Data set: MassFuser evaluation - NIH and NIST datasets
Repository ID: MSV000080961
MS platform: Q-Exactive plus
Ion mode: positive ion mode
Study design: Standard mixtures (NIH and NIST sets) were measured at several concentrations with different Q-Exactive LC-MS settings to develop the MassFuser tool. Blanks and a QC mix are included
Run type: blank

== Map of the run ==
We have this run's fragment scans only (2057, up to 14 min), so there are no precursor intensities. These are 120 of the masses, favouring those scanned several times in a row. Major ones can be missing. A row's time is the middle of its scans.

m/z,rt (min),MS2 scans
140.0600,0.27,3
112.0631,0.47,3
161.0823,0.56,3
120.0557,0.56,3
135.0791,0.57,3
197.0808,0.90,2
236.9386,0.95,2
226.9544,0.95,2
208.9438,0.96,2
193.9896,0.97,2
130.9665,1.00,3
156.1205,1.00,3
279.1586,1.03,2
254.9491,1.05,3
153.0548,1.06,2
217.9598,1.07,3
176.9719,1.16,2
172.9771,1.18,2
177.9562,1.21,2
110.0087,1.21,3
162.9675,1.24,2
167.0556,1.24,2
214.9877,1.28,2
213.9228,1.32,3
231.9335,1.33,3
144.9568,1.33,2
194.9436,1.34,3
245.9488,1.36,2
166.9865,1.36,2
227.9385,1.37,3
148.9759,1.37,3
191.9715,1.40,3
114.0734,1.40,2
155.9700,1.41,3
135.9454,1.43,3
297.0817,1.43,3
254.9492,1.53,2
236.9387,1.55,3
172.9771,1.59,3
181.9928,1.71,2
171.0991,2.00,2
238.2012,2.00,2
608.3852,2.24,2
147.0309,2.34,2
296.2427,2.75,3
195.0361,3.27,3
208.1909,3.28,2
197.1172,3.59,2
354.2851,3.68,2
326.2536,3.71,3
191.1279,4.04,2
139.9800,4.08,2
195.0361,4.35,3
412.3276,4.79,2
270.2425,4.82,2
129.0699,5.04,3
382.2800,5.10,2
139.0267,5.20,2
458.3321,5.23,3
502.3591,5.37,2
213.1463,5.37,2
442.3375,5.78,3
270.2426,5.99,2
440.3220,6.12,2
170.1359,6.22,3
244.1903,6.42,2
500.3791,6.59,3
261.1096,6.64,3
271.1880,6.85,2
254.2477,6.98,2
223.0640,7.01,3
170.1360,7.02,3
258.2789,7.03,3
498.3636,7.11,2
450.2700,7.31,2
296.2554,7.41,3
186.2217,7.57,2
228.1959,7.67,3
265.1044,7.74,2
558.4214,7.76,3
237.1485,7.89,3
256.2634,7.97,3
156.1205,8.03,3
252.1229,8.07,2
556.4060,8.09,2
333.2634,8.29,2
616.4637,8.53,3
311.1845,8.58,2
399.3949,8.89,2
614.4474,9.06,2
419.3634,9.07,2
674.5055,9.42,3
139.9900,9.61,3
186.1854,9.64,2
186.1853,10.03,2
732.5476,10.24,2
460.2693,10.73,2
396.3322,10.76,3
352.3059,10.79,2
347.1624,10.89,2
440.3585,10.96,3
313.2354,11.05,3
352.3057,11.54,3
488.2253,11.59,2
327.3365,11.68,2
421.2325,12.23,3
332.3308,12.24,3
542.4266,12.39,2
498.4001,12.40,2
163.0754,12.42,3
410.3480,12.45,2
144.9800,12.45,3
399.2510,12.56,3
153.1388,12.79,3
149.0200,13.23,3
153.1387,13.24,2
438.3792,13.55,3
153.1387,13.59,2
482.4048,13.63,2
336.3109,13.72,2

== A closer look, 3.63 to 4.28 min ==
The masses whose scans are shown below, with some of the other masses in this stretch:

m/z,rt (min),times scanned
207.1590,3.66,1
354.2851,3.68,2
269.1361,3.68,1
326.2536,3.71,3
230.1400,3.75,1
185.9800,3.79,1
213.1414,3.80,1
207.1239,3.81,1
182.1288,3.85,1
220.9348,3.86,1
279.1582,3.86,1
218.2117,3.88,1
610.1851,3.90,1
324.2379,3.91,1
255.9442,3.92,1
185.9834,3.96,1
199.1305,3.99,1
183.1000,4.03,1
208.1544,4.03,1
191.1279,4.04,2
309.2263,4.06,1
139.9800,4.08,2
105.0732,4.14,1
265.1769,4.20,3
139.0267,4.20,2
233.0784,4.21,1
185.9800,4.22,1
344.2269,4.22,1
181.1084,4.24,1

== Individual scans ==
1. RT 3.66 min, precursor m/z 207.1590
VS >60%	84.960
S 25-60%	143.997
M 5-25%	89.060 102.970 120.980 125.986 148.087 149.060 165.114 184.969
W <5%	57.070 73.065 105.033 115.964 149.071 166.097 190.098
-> Best ion formula, uncertain: C10H23O4+. The call may need more than this one scan. Some main peaks are unassigned, so the spectrum may be mixed.

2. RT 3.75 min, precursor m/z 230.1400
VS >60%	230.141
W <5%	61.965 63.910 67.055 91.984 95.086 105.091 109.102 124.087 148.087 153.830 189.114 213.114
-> Best ion formula, uncertain: C12H16N5+.
Fragment ions:
  67.055 C5H7+
  95.086 C7H11+
  109.102 C8H13+
  124.087 C6H10N3+
  148.087 C8H10N3+ (C4H6N2 lost)
  189.114 C10H13N4+ (C2H3N lost)
  213.114 C12H13N4+ (NH3 lost)
  230.141 C12H16N5+ precursor

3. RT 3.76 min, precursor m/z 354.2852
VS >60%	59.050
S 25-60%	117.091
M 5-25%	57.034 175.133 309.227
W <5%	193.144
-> Ion C17H40NO6+, likely [M+NH4]+ of C17H36O6; structure open.
Fragment ions:
  57.034 C3H5O+
  59.050 C3H7O+
  117.091 C6H13O2+
  175.133 C9H19O3+
  309.227 C15H33O6+ (C2H7N lost)
Possible structures for C17H36O6 [M+NH4]+ (probability):
  CCOCC(C)OCC(C)OCC(C)OCC(C)OCC(C)O, p=0.46
  CCOC(C)COC(C)COC(C)COC(C)COC(C)CO, p=0.29
  none of these, p=0.25

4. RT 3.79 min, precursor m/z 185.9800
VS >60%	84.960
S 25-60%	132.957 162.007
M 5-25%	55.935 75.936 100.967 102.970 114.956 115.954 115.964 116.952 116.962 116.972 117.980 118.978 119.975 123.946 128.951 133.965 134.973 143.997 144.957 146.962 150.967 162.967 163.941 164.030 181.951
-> Reads as inorganic or metal-containing ion.

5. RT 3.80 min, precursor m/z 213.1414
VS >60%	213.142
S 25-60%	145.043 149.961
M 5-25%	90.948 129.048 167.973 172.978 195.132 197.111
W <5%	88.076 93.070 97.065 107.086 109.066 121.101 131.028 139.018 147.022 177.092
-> Precursor loses H2O to 195.132. No formula scored well. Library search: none.

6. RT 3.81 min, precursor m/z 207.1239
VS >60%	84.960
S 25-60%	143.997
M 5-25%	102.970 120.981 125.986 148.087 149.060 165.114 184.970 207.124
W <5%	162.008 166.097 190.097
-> Best ion formula, uncertain: C10H15N4O+. The call may need more than this one scan. Some main peaks are unassigned, so the spectrum may be mixed.

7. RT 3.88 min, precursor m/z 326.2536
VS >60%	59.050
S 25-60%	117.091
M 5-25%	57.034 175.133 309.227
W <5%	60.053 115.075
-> Likely PPG (5), CC(O)COC(C)COC(C)COC(C)COC(C)CO (C15H32O6, [M+NH4]+). Likely class: Organooxygen compounds.
Fragment ions:
  57.034 C3H5O+
  59.050 C3H7O+
  117.091 C6H13O2+
  175.133 C9H19O3+
  309.227 C15H33O6+ (NH3 lost)
Possible structures for C15H32O6 [M+NH4]+ (probability):
  PPG (5), CC(O)COC(C)COC(C)COC(C)COC(C)CO, p=0.71
  OCCCOCCCOCCCOCCCOCCCO, p=0.09
  CC(O)COCC(C)OC(C)COCC(C)OC(C)CO, p=0.03
  none of these, p=0.17

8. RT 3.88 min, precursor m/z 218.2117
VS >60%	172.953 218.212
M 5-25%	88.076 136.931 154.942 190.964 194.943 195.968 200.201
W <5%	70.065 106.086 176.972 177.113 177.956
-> Ion formula C12H28NO2+; adduct and structure open. Some main peaks are unassigned, so the spectrum may be mixed.

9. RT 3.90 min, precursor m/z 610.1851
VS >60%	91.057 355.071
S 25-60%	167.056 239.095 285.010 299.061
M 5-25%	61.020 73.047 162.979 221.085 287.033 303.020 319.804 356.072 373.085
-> Reads as siloxane background ion.

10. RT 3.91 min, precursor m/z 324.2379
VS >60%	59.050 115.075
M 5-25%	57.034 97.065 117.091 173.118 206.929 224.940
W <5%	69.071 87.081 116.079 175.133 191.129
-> Ion C15H34NO6+, likely [M+NH4]+ of C15H30O6; structure open.
Fragment ions:
  57.034 C3H5O+
  59.050 C3H7O+
  97.065 C6H9O+
  115.075 C6H11O2+
  117.091 C6H13O2+
  173.118 C9H17O3+

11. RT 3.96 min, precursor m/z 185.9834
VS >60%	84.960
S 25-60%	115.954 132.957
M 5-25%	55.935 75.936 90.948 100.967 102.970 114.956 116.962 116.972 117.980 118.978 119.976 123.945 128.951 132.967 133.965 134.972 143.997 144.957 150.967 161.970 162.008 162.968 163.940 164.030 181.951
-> Reads as inorganic or metal-containing ion.

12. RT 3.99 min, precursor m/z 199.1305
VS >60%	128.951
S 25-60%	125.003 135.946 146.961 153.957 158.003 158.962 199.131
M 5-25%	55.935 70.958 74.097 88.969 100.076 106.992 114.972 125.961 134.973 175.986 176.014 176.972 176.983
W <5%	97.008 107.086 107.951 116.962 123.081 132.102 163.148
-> No formula scored well. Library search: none.

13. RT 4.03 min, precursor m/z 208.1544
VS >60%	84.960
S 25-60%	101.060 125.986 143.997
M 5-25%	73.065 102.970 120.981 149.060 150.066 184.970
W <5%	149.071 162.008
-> Best ion formula, uncertain: C9H22NO4+. This ion alone may not settle the call. Some main peaks are unassigned, so the spectrum may be mixed.

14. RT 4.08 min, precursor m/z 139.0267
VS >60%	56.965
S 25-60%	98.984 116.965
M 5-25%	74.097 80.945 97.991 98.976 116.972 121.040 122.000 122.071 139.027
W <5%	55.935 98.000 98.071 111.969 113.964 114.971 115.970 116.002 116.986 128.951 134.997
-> Precursor loses NH3 to 122.000. No formula scored well. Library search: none.

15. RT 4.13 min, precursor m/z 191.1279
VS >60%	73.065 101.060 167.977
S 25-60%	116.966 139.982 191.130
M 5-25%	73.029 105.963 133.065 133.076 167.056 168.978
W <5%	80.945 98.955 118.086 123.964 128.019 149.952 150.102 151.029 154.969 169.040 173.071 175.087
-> Ion C9H19O4+, likely [M+H]+ of C9H18O4; structure open.

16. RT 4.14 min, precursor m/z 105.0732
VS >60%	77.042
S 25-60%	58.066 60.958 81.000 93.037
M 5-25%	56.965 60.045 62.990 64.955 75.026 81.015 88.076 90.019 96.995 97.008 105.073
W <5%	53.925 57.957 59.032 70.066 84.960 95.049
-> Best ion formula, uncertain: C5H13S+. May be an in-source fragment. Some main peaks are unassigned, so the spectrum may be mixed.

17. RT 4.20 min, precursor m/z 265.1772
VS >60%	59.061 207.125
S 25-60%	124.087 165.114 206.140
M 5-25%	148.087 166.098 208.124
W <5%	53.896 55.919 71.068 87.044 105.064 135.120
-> No formula scored well. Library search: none.

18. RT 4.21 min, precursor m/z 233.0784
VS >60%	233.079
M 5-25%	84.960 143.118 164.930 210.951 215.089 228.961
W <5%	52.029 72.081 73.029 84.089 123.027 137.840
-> No formula scored well. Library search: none.

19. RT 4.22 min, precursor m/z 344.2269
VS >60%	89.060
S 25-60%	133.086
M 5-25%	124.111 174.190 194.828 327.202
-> heptaethylene glycol, OCCOCCOCCOCCOCCOCCOCCO or a close isomer (C14H30O8, [M+NH4]+). Likely class: Organooxygen compounds.
Fragment ions:
  89.060 C4H9O2+
  133.086 C6H13O3+
  327.202 C14H31O8+ (NH3 lost)
Possible structures for C14H30O8 [M+NH4]+ (probability):
  heptaethylene glycol, OCCOCCOCCOCCOCCOCCOCCO, p=0.47
  none of these, p=0.53

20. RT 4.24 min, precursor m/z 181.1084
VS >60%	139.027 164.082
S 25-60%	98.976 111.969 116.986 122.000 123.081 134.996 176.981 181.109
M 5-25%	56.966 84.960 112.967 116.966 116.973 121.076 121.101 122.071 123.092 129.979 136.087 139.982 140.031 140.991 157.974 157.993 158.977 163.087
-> Best ion formula, uncertain: C8H13N4O+. The call may need more than this one scan. Some main peaks are unassigned, so the spectrum may be mixed.

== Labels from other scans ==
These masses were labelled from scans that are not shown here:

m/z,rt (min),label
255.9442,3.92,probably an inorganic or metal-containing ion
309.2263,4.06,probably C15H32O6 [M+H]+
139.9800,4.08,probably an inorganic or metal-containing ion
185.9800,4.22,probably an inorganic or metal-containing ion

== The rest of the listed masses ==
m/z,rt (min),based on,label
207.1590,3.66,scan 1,tentatively C10H23O4+ (the spectrum may be mixed)
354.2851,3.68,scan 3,probably C17H36O6 [M+NH4]+
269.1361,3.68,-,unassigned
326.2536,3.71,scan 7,"likely PPG (5), C15H32O6 [M+NH4]+, usually a lab contaminant"
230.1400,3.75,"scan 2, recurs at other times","tentatively C12H16N5+ (perhaps background, or a peak's tail)"
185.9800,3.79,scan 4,probably an inorganic or metal-containing ion
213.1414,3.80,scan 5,unassigned
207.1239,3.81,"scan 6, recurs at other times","tentatively C10H15N4O+ (the spectrum may be mixed) (perhaps background, or a peak's tail)"
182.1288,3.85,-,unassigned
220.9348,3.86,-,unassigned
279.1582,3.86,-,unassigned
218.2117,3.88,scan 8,probably C12H28NO2+ (the spectrum may be mixed)
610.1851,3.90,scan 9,probably a siloxane background ion
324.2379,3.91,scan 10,probably C15H30O6 [M+NH4]+
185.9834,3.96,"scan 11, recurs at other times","probably an inorganic or metal-containing ion (perhaps background, or a peak's tail)"
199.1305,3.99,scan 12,unassigned
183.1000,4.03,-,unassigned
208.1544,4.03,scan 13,tentatively C9H22NO4+ (the spectrum may be mixed)
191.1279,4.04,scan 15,probably C9H18O4 [M+H]+
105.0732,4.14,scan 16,tentatively C5H13S+ (the spectrum may be mixed)
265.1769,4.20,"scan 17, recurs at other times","unassigned (perhaps background, or a peak's tail)"
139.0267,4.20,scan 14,unassigned
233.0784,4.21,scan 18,unassigned
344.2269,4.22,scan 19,"heptaethylene glycol or an isomer, C14H30O8 [M+NH4]+, usually a lab contaminant"
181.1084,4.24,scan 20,tentatively C8H13N4O+ (the spectrum may be mixed)